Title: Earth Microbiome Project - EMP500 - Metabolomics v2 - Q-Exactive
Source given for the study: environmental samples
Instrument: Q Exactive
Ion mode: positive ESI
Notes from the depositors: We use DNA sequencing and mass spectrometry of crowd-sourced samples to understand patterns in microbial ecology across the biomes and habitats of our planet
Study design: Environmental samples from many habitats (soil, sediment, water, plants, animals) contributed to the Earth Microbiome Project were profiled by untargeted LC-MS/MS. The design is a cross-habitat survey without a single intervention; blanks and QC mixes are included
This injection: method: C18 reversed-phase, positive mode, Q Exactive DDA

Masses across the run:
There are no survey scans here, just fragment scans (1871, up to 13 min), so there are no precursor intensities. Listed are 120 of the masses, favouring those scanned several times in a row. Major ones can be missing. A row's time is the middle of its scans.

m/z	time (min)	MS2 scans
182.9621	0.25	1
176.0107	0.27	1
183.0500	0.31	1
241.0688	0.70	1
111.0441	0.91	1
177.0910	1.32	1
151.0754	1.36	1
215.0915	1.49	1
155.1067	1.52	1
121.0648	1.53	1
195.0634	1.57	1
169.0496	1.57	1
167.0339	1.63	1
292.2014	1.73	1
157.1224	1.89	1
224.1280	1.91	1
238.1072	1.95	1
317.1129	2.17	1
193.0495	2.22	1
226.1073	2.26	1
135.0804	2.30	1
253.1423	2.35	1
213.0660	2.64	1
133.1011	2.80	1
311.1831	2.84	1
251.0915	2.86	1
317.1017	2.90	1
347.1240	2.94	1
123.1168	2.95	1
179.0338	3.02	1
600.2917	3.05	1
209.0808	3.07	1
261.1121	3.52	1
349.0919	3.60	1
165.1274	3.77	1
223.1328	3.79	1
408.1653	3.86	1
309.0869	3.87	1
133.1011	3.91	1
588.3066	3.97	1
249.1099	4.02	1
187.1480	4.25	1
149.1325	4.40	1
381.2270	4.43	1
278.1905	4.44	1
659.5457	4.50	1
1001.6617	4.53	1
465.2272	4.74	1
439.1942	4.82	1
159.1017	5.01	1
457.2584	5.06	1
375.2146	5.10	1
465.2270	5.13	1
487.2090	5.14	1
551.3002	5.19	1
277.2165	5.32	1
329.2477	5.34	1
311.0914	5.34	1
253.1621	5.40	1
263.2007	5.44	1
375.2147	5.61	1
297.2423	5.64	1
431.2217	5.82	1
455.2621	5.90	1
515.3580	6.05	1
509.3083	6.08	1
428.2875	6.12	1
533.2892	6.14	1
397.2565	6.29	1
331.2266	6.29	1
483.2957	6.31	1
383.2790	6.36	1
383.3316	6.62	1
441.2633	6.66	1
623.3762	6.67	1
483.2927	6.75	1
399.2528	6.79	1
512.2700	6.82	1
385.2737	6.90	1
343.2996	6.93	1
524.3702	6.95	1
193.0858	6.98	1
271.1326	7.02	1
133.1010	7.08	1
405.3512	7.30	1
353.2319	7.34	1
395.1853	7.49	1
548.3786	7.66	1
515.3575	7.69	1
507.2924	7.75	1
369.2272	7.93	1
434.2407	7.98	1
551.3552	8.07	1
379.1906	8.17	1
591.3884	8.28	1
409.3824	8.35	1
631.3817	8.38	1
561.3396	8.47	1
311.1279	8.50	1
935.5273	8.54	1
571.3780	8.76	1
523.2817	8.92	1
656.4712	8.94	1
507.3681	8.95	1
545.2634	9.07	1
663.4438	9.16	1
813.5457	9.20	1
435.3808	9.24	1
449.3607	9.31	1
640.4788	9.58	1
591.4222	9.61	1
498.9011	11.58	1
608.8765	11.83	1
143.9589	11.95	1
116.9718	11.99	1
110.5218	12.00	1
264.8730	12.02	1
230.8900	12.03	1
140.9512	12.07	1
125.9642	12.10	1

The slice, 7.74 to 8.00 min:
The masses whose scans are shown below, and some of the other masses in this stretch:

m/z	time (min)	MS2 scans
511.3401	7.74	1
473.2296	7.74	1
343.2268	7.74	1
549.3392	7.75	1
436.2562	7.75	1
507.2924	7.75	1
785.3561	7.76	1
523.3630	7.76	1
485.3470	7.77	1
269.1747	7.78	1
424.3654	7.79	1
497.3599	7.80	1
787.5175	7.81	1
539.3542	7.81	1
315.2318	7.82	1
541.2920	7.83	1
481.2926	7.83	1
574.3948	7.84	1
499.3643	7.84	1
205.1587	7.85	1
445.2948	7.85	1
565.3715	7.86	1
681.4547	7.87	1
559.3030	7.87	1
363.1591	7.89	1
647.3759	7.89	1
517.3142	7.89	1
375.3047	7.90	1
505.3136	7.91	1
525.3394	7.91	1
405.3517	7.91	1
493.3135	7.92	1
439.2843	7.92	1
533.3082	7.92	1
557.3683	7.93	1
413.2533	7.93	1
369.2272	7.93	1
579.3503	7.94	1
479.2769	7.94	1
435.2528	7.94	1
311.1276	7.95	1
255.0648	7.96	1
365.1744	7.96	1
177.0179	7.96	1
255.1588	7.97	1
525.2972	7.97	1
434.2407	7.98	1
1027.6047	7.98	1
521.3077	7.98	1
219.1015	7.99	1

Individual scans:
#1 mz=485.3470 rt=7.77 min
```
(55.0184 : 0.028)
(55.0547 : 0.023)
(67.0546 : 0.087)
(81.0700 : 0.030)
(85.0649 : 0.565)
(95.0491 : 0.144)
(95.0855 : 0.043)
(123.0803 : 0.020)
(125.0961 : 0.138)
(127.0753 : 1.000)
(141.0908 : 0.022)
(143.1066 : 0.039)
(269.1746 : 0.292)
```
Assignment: Tentative composition C27H49O7+.
Annotated peaks:
- m/z 67.0546 C5H7+
- m/z 85.0649 C5H9O+
- m/z 95.0491 C6H7O+
- m/z 95.0855 C7H11+
- m/z 125.0961 C8H13O+
- m/z 127.0753 C7H11O2+
- m/z 269.1746 C15H25O4+

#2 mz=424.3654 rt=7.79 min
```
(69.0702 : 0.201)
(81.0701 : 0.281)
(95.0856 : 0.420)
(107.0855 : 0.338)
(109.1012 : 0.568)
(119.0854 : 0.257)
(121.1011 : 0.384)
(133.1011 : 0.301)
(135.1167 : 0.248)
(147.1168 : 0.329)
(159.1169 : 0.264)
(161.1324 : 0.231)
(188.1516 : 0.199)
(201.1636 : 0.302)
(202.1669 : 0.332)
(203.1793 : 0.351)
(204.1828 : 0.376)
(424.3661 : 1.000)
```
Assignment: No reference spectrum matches. Formula: undetermined. Low-mass fragments fit 161.1324 C12H17+, 159.1169 C12H15+, 147.1168 C11H15+, 135.1167 C10H15+, 133.1011 C10H13+, 119.0854 C9H11+, 109.1012 C8H13+, 107.0855 C8H11+, 95.0856 C7H11+, 81.0701 C6H9+, 69.0702 C5H9+.

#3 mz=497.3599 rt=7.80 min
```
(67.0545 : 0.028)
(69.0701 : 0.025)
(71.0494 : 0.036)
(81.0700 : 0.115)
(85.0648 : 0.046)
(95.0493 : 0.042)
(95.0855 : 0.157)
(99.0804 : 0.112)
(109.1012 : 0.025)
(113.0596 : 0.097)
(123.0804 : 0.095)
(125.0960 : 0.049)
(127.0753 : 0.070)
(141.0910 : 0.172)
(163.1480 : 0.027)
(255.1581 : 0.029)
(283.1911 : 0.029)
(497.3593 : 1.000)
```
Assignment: Ion formula C30H50NaO4+; adduct and structure open. Another ion of the same compound would help confirm this.
Annotated peaks:
- m/z 67.0545 C5H7+
- m/z 69.0701 C5H9+
- m/z 71.0494 C4H7O+
- m/z 81.0700 C6H9+
- m/z 85.0648 C5H9O+
- m/z 95.0493 C6H7O+
- m/z 95.0855 C7H11+
- m/z 99.0804 C6H11O+
- m/z 109.1012 C8H13+
- m/z 113.0596 C6H9O2+
- m/z 123.0804 C8H11O+
- m/z 125.0960 C8H13O+
- m/z 127.0753 C7H11O2+
- m/z 141.0910 C8H13O2+
- m/z 163.1480 C12H19+
- m/z 255.1581 C14H23O4+
- m/z 283.1911 C16H27O4+
- m/z 497.3593 C30H50NaO4+ (precursor)

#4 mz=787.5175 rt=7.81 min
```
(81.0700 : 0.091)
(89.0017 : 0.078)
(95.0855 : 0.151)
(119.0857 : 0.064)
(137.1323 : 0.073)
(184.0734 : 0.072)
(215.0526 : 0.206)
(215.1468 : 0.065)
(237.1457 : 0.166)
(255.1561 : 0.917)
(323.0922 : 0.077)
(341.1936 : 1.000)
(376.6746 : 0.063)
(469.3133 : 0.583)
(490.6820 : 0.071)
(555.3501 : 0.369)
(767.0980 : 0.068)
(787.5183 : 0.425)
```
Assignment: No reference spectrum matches. Formula: undetermined. Low-mass fragments fit 137.1323 C10H17+, 119.0857 C9H11+, 95.0855 C7H11+, 81.0700 C6H9+.

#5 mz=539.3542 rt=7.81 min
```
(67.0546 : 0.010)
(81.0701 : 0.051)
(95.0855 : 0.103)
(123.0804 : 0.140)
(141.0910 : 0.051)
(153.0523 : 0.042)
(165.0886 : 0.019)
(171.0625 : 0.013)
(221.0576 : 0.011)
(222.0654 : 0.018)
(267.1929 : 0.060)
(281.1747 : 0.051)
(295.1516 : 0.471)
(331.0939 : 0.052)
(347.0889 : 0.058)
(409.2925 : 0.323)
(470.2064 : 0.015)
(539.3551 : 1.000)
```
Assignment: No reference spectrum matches. Formula: undetermined. Low-mass fragments fit 141.0910 C8H13O2+, 123.0804 C8H11O+, 95.0855 C7H11+, 81.0701 C6H9+.

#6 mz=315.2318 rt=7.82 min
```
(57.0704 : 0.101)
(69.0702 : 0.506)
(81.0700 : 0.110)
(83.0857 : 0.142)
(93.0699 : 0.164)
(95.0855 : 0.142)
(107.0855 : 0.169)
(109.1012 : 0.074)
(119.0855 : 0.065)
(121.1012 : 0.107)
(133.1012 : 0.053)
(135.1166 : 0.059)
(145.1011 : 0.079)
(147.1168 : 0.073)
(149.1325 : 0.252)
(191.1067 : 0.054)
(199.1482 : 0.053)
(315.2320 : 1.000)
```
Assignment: Ion formula C21H31O2+; adduct and structure open.
Annotated peaks:
- m/z 57.0704 C4H9+
- m/z 69.0702 C5H9+
- m/z 81.0700 C6H9+
- m/z 83.0857 C6H11+
- m/z 93.0699 C7H9+
- m/z 95.0855 C7H11+
- m/z 107.0855 C8H11+
- m/z 109.1012 C8H13+
- m/z 119.0855 C9H11+
- m/z 133.1012 C10H13+
- m/z 135.1166 C10H15+
- m/z 145.1011 C11H13+
- m/z 147.1168 C11H15+
- m/z 149.1325 C11H17+
- m/z 191.1067 C12H15O2+
- m/z 199.1482 C15H19+
- m/z 315.2320 C21H31O2+ (precursor)

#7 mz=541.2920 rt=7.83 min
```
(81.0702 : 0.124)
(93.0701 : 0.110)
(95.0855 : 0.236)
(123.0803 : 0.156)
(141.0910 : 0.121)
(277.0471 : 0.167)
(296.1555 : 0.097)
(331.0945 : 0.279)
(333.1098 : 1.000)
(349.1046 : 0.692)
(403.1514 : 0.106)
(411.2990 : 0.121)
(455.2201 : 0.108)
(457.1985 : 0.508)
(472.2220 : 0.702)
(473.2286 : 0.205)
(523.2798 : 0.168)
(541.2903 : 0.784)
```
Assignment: Ion C33H42NaO5+, likely [M+Na]+ of C33H42O5; structure open. Another ion of the same compound would help confirm this.
Annotated peaks:
- m/z 81.0702 C6H9+
- m/z 93.0701 C7H9+
- m/z 95.0855 C7H11+
- m/z 123.0803 C8H11O+
- m/z 141.0910 C8H13O2+
- m/z 277.0471 C15H10NaO4+
- m/z 331.0945 C19H16NaO4+
- m/z 333.1098 C19H18NaO4+
- m/z 349.1046 C19H18NaO5+
- m/z 403.1514 C23H24NaO5+
- m/z 457.1985 C27H30NaO5+
- m/z 472.2220 C28H33NaO5+•
- m/z 473.2286 C28H34NaO5+
- m/z 541.2903 C33H42NaO5+ (precursor)

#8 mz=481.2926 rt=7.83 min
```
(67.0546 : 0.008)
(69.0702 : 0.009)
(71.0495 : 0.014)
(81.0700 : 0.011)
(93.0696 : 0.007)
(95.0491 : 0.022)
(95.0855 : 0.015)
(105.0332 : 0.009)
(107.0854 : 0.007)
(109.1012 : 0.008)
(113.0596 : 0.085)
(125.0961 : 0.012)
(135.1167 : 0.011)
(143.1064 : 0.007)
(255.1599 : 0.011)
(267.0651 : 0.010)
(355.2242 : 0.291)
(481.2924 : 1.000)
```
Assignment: Ion C28H42NaO5+, likely [M+Na]+ of C28H42O5; structure open.
Annotated peaks:
- m/z 71.0495 C4H7O+
- m/z 95.0491 C6H7O+
- m/z 95.0855 C7H11+
- m/z 113.0596 C6H9O2+
- m/z 125.0961 C8H13O+
- m/z 355.2242 C21H32NaO3+
- m/z 481.2924 C28H42NaO5+ (precursor)

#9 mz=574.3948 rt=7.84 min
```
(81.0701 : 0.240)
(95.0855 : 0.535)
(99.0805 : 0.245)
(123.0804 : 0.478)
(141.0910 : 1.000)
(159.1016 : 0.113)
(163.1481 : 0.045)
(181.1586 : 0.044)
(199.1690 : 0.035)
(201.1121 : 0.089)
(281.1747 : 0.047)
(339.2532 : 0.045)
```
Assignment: Ion C30H56NO9+, likely [M+NH4]+ of C30H52O9; structure open.
Annotated peaks:
- m/z 81.0701 C6H9+
- m/z 95.0855 C7H11+
- m/z 99.0805 C6H11O+
- m/z 123.0804 C8H11O+
- m/z 141.0910 C8H13O2+
- m/z 159.1016 C8H15O3+
- m/z 163.1481 C12H19+
- m/z 181.1586 C12H21O+
- m/z 201.1121 C10H17O4+
- m/z 281.1747 C16H25O4+
- m/z 339.2532 C20H35O4+

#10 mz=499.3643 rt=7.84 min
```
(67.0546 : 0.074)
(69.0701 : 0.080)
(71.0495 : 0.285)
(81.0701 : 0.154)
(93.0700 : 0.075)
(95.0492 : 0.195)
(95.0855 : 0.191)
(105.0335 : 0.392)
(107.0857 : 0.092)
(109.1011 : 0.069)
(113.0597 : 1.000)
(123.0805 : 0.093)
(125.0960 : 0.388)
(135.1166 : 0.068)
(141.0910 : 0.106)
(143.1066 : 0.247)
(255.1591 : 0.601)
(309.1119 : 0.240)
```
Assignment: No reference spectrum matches. Ranked ion formulas (unconfirmed): C28H51O7+ 0.29. Low-mass fragments fit 143.1066 C8H15O2+, 141.0910 C8H13O2+, 135.1166 C10H15+, 125.0960 C8H13O+, 123.0805 C8H11O+, 113.0597 C6H9O2+, 109.1011 C8H13+, 107.0857 C8H11+, 95.0855 C7H11+, 95.0492 C6H7O+, 93.0700 C7H9+, 81.0701 C6H9+, 71.0495 C4H7O+, 69.0701 C5H9+, 67.0546 C5H7+.

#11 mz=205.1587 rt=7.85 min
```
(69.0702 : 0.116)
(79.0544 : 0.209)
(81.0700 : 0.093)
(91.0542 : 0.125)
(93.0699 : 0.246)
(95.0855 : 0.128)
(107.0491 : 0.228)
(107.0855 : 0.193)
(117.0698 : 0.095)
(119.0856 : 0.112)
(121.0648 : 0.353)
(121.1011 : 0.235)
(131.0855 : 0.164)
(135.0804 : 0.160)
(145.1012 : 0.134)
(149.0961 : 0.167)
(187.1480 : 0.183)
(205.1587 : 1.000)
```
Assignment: Ion formula C14H21O+; adduct and structure open.
Annotated peaks:
- m/z 69.0702 C5H9+
- m/z 79.0544 C6H7+
- m/z 81.0700 C6H9+
- m/z 91.0542 C7H7+
- m/z 93.0699 C7H9+
- m/z 95.0855 C7H11+
- m/z 107.0491 C7H7O+
- m/z 107.0855 C8H11+
- m/z 117.0698 C9H9+
- m/z 119.0856 C9H11+
- m/z 121.0648 C8H9O+
- m/z 131.0855 C10H11+
- m/z 135.0804 C9H11O+
- m/z 145.1012 C11H13+
- m/z 149.0961 C10H13O+
- m/z 187.1480 C14H19+
- m/z 205.1587 C14H21O+ (precursor)

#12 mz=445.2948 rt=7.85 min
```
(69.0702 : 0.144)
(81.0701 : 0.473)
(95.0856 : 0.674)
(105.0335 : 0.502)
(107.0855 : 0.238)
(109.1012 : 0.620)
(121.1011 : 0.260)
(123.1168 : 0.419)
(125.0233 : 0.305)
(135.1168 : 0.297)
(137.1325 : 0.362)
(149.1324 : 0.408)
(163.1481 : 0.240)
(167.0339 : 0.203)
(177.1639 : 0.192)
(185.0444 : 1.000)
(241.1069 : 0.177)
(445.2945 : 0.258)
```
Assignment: Ion C27H41O5+, likely [M+H]+ of C27H40O5; structure open. Likely class: Prenol lipids.
Annotated peaks:
- m/z 69.0702 C5H9+
- m/z 81.0701 C6H9+
- m/z 95.0856 C7H11+
- m/z 105.0335 C7H5O+
- m/z 107.0855 C8H11+
- m/z 109.1012 C8H13+
- m/z 123.1168 C9H15+
- m/z 125.0233 C6H5O3+
- m/z 135.1168 C10H15+
- m/z 137.1325 C10H17+
- m/z 149.1324 C11H17+
- m/z 163.1481 C12H19+
- m/z 167.0339 C8H7O4+
- m/z 177.1639 C13H21+
- m/z 185.0444 C8H9O5+
- m/z 241.1069 C12H17O5+
- m/z 445.2945 C27H41O5+ (precursor)

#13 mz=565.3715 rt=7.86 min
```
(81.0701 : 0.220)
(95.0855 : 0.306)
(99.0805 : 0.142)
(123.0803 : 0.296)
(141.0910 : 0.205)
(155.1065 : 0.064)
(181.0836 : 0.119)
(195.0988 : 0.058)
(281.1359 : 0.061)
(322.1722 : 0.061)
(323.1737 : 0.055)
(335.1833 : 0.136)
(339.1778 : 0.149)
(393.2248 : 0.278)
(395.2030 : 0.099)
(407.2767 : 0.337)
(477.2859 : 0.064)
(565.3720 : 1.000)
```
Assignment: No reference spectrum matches. Ranked ion formulas (unconfirmed): C30H54NaO8+ 0.17. Low-mass fragments fit 155.1065 C9H15O2+, 141.0910 C8H13O2+, 123.0803 C8H11O+, 99.0805 C6H11O+, 95.0855 C7H11+, 81.0701 C6H9+.

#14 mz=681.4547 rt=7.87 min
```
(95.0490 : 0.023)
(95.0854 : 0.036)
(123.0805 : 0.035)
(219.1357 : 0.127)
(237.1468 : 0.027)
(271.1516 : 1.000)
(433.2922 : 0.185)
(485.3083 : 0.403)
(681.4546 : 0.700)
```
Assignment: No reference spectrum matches. Ranked ion formulas (unconfirmed): C36H66NaO10+ 0.14.

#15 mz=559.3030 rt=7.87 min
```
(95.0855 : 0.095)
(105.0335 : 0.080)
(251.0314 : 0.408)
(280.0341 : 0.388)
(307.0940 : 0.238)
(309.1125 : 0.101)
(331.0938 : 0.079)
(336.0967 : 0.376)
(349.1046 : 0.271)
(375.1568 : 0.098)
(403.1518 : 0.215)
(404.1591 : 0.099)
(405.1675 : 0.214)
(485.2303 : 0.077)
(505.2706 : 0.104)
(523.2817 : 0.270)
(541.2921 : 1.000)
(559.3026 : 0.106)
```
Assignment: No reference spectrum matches. Ranked ion formulas (unconfirmed): C33H44NaO6+ 0.71; C30H48KO7+ 0.16. The first would be C33H44O6 as [M+Na]+. Under C33H44NaO6+: fragments: 541.2921 C33H42NaO5+, 485.2303 C29H34NaO5+, 405.1675 C23H26NaO5+, 403.1518 C23H24NaO5+, 375.1568 C22H24NaO4+, 349.1046 C19H18NaO5+, 331.0938 C19H16NaO4+, 309.1125 C19H17O4+, 307.0940 C17H16NaO4+, 251.0314 C13H8NaO4+, 105.0335 C7H5O+, 95.0855 C7H11+. Neutral losses: H2O to 541.2921, 2 H2O to 523.2817, 3 H2O to 505.2706.

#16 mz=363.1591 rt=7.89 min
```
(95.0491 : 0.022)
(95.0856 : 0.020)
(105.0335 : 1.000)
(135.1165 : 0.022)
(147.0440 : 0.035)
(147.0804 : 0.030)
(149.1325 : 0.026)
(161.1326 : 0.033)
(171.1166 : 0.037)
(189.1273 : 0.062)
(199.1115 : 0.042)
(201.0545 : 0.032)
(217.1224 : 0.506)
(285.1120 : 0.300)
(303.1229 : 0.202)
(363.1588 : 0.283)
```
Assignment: Ion formula C23H23O4+; adduct and structure open. Likely class: Benzene and substituted derivatives.
Annotated peaks:
- m/z 105.0335 C7H5O+
- m/z 189.1273 C13H17O+
- m/z 199.1115 C14H15O+
- m/z 217.1224 C14H17O2+
- m/z 285.1120 C17H17O4+
- m/z 363.1588 C23H23O4+ (precursor)

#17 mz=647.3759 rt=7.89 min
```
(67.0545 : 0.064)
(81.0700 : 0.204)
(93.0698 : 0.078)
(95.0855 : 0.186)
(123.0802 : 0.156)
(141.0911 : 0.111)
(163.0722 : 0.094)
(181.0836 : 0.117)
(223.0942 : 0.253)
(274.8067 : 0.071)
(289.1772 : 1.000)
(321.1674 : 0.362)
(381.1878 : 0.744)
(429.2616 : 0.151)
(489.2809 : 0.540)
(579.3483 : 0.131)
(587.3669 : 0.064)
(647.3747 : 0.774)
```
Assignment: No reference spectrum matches. Formula: undetermined. Low-mass fragments fit 141.0911 C8H13O2+, 123.0802 C8H11O+, 95.0855 C7H11+, 93.0698 C7H9+, 81.0700 C6H9+, 67.0545 C5H7+.

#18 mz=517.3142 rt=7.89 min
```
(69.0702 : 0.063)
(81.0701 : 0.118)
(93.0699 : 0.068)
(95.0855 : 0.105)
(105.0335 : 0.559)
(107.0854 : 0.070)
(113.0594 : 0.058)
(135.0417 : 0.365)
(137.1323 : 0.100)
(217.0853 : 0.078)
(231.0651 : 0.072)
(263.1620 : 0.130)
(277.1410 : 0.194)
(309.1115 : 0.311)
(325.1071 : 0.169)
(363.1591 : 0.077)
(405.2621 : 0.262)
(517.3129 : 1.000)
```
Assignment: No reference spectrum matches. Formula: undetermined. Low-mass fragments fit 137.1323 C10H17+, 113.0594 C6H9O2+, 107.0854 C8H11+, 95.0855 C7H11+, 93.0699 C7H9+, 81.0701 C6H9+, 69.0702 C5H9+.

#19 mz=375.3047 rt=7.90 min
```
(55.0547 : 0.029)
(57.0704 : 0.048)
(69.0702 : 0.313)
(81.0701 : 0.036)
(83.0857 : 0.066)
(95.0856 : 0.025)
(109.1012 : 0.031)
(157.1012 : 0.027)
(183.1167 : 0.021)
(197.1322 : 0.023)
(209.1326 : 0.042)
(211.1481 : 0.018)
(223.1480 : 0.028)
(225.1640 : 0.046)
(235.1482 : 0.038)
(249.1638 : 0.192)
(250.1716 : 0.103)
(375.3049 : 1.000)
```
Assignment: Ion formula C28H39+; adduct and structure open.
Annotated peaks:
- m/z 55.0547 C4H7+
- m/z 57.0704 C4H9+
- m/z 69.0702 C5H9+
- m/z 81.0701 C6H9+
- m/z 83.0857 C6H11+
- m/z 95.0856 C7H11+
- m/z 109.1012 C8H13+
- m/z 157.1012 C12H13+
- m/z 183.1167 C14H15+
- m/z 197.1322 C15H17+
- m/z 209.1326 C16H17+
- m/z 211.1481 C16H19+
- m/z 223.1480 C17H19+
- m/z 225.1640 C17H21+
- m/z 235.1482 C18H19+
- m/z 249.1638 C19H21+
- m/z 250.1716 C19H22+•
- m/z 375.3049 C28H39+ (precursor)

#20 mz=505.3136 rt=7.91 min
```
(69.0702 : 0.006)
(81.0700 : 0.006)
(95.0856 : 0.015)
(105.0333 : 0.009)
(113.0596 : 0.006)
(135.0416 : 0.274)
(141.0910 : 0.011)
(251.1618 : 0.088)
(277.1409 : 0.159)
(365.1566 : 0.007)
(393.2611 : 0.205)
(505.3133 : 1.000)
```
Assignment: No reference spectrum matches. Ranked ion formulas (unconfirmed): C27H46NaO7+ 0.60. The first would be C27H46O7 as [M+Na]+. Under C27H46NaO7+: assigned ions: 393.2611 C21H38NaO5+, 277.1409 C14H22NaO4+, 251.1618 C13H24NaO3+, 141.0910 C8H13O2+, 135.0416 C6H8NaO2+, 95.0856 C7H11+.

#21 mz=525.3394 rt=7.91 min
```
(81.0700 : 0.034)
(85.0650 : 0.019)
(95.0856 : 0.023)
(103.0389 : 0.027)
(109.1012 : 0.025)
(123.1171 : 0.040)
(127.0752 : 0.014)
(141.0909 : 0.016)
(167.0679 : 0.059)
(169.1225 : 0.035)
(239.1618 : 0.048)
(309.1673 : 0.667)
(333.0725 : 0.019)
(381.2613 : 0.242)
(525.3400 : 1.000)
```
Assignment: Tentative composition C27H50NaO8+. Another ion of the same compound would help confirm this.
Annotated peaks:
- m/z 81.0700 C6H9+
- m/z 103.0389 C4H7O3+
- m/z 123.1171 C9H15+
- m/z 167.0679 C7H12NaO3+
- m/z 169.1225 C10H17O2+
- m/z 239.1618 C12H24NaO3+
- m/z 309.1673 C15H26NaO5+
- m/z 381.2613 C20H38NaO5+
- m/z 525.3400 C27H50NaO8+ (precursor)

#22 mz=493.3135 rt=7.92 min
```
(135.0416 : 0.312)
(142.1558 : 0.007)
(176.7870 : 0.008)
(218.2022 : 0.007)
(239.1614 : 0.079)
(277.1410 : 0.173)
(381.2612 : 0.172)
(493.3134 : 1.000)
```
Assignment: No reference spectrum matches. Ranked ion formulas (unconfirmed): C26H46NaO7+ 0.51. The first would be C26H46O7 as [M+Na]+. Under C26H46NaO7+: fragment formulas: 381.2612 C20H38NaO5+, 277.1410 C14H22NaO4+, 239.1614 C12H24NaO3+, 135.0416 C6H8NaO2+.

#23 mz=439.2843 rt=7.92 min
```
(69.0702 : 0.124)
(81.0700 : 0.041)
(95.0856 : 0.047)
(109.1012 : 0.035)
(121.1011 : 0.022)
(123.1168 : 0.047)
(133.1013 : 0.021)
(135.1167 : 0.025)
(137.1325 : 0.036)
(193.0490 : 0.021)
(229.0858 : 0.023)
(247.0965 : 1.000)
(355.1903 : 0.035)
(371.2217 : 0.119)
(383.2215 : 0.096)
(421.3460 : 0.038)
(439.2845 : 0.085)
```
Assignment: Ion C28H39O4+, likely [M+H]+ of C28H38O4; structure open.
Annotated peaks:
- m/z 69.0702 C5H9+
- m/z 81.0700 C6H9+
- m/z 95.0856 C7H11+
- m/z 123.1168 C9H15+
- m/z 247.0965 C14H15O4+
- m/z 371.2217 C23H31O4+
- m/z 383.2215 C24H31O4+
- m/z 439.2845 C28H39O4+ (precursor)

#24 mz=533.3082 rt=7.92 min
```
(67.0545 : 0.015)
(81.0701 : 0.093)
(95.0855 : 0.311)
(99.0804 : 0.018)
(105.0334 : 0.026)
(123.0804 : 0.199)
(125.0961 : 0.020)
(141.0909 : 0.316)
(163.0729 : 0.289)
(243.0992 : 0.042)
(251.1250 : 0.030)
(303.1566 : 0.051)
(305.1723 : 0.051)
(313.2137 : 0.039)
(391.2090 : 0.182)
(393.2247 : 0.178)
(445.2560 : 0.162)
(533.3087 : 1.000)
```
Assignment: Ion C28H46NaO8+, likely [M+Na]+ of C28H46O8; structure open.
Annotated peaks:
- m/z 67.0545 C5H7+
- m/z 81.0701 C6H9+
- m/z 95.0855 C7H11+
- m/z 99.0804 C6H11O+
- m/z 105.0334 C7H5O+
- m/z 123.0804 C8H11O+
- m/z 125.0961 C8H13O+
- m/z 141.0909 C8H13O2+
- m/z 163.0729 C8H12NaO2+
- m/z 243.0992 C13H16NaO3+
- m/z 251.1250 C12H20NaO4+
- m/z 303.1566 C16H24NaO4+
- m/z 305.1723 C16H26NaO4+
- m/z 313.2137 C19H30NaO2+
- m/z 391.2090 C20H32NaO6+
- m/z 393.2247 C20H34NaO6+
- m/z 445.2560 C24H38NaO6+
- m/z 533.3087 C28H46NaO8+ (precursor)

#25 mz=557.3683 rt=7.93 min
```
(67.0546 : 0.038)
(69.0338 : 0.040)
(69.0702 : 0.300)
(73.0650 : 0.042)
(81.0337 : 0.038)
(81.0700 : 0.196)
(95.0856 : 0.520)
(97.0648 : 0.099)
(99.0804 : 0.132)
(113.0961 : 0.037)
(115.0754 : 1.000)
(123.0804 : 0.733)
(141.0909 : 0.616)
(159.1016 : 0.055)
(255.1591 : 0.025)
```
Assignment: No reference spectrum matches. Ranked ion formulas (unconfirmed): C30H53O9+ 0.83. Under C30H53O9+: fragments: 159.1016 C8H15O3+, 141.0909 C8H13O2+, 123.0804 C8H11O+, 115.0754 C6H11O2+, 99.0804 C6H11O+, 97.0648 C6H9O+, 95.0856 C7H11+, 81.0700 C6H9+, 73.0650 C4H9O+, 69.0702 C5H9+, 69.0338 C4H5O+.

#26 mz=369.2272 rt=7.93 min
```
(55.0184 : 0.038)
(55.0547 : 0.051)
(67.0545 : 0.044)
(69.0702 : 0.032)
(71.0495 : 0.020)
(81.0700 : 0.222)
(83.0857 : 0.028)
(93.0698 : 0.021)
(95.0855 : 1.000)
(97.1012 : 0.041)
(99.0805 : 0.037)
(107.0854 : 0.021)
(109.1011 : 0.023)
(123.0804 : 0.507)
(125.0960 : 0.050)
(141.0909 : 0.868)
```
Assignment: Tentative composition C20H33O6+. The call may need more than this one scan.
Annotated peaks:
- m/z 55.0547 C4H7+
- m/z 67.0545 C5H7+
- m/z 81.0700 C6H9+
- m/z 95.0855 C7H11+
- m/z 97.1012 C7H13+
- m/z 123.0804 C8H11O+
- m/z 125.0960 C8H13O+
- m/z 141.0909 C8H13O2+

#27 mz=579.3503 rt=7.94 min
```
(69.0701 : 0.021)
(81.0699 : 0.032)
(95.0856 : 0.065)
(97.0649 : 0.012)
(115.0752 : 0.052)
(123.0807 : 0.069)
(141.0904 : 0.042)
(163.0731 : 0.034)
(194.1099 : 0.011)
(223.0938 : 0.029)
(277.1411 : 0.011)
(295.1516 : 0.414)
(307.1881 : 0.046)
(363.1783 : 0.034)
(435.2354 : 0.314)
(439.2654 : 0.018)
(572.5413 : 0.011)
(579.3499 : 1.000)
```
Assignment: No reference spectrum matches. Ranked ion formulas (unconfirmed): C30H52NaO9+ 0.33. Low-mass fragments fit 123.0807 C8H11O+, 115.0752 C6H11O2+, 95.0856 C7H11+, 81.0699 C6H9+, 69.0701 C5H9+.

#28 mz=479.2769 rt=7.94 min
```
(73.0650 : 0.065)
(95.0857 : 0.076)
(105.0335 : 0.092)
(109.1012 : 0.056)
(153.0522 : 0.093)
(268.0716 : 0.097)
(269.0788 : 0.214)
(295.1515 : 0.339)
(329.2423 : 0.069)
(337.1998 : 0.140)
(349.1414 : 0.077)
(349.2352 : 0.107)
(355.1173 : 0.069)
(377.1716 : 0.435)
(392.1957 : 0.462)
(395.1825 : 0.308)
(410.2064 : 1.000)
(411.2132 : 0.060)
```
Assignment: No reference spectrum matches. Ranked ion formulas (unconfirmed): C28H40NaO5+ 0.18. Low-mass fragments fit 109.1012 C8H13+, 95.0857 C7H11+, 73.0650 C4H9O+.

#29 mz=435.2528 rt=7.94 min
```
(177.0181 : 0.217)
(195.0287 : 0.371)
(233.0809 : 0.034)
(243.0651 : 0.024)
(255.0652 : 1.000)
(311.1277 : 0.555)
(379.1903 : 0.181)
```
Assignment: Ion C28H35O4+, likely [M+H]+ of C28H34O4; structure open. Likely class: Benzene and substituted derivatives.
Annotated peaks:
- m/z 177.0181 C9H5O4+
- m/z 255.0652 C15H11O4+
- m/z 311.1277 C19H19O4+
- m/z 379.1903 C24H27O4+

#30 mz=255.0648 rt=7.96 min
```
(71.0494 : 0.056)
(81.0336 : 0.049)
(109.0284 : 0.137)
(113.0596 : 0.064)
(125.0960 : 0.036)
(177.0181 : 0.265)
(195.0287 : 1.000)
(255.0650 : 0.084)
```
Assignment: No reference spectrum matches. Formula: undetermined. Neutral losses: C6H6 to 177.0181. Low-mass fragments fit 113.0596 C6H9O2+, 109.0284 C6H5O2+, 71.0494 C4H7O+.

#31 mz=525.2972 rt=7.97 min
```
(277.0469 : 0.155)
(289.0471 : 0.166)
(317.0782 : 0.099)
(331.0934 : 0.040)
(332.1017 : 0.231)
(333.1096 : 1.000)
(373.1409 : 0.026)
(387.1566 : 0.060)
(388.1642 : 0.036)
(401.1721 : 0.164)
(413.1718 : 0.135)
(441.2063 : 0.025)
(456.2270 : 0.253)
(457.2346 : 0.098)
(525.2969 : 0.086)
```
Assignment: Ion C33H42NaO4+, likely [M+Na]+ of C33H42O4; structure open.
Annotated peaks:
- m/z 277.0469 C15H10NaO4+
- m/z 289.0471 C16H10NaO4+
- m/z 317.0782 C18H14NaO4+
- m/z 332.1017 C19H17NaO4+•
- m/z 333.1096 C19H18NaO4+
- m/z 387.1566 C23H24NaO4+
- m/z 401.1721 C24H26NaO4+
- m/z 413.1718 C25H26NaO4+
- m/z 456.2270 C28H33NaO4+•
- m/z 457.2346 C28H34NaO4+
- m/z 525.2969 C33H42NaO4+ (precursor)
Structure candidates for C33H42O4 [M+Na]+, most likely first:
- 0.07 Nemorosone, CC(C)=CCC1=C(O)C2(CC=C(C)C)CC(CC=C(C)C)C(C)(C)C(C(=O)c3ccccc3)(C1=O)C2=O
- 0.04 7-epiclusianone, CC(C)=CCC1CC2(CC=C(C)C)C(=O)C(C(=O)c3ccccc3)=C(O)C(CC=C(C)C)(C2=O)C1(C)C
- 0.89 not listed

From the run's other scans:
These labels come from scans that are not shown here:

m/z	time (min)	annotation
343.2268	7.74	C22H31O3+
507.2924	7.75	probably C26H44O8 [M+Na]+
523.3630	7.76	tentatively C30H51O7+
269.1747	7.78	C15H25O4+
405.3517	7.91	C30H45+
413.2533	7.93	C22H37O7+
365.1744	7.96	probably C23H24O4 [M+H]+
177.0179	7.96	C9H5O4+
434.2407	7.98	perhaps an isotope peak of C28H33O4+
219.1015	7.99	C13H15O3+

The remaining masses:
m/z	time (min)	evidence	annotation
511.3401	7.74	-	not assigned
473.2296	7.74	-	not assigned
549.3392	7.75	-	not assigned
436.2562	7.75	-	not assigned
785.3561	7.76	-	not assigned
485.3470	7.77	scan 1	tentatively C27H49O7+
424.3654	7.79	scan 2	not assigned
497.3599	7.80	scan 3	probably C30H50NaO4+
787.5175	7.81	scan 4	not assigned
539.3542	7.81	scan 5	not assigned
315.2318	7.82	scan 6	C21H31O2+
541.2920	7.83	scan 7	probably C33H42O5 [M+Na]+
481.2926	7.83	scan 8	probably C28H42O5 [M+Na]+
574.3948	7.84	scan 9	probably C30H52O9 [M+NH4]+
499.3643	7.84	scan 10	not assigned
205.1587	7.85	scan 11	C14H21O+
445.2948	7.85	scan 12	probably C27H40O5 [M+H]+
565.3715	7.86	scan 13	not assigned
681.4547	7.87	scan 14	not assigned
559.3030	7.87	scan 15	not assigned
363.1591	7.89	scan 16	C23H23O4+
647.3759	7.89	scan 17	not assigned
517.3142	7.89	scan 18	not assigned
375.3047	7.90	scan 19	C28H39+
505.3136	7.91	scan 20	not assigned
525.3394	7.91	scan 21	tentatively C27H50NaO8+
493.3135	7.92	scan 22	not assigned
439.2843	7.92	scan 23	probably C28H38O4 [M+H]+
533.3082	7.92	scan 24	probably C28H46O8 [M+Na]+
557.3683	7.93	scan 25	not assigned
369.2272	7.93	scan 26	tentatively C20H33O6+
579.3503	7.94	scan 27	not assigned
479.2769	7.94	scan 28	not assigned
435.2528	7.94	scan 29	probably C28H34O4 [M+H]+
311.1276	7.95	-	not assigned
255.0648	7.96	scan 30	not assigned
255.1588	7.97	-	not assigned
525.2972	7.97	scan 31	probably C33H42O4 [M+Na]+
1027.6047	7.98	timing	probably [2M+Na]+ of the molecule that gives 525.2972 (C33H42O4)
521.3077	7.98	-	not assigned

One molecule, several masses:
- At 7.97 min, 2 masses probably come from one molecule, C33H42O4: 525.2972 [M+Na]+ and 1027.6047 [2M+Na]+.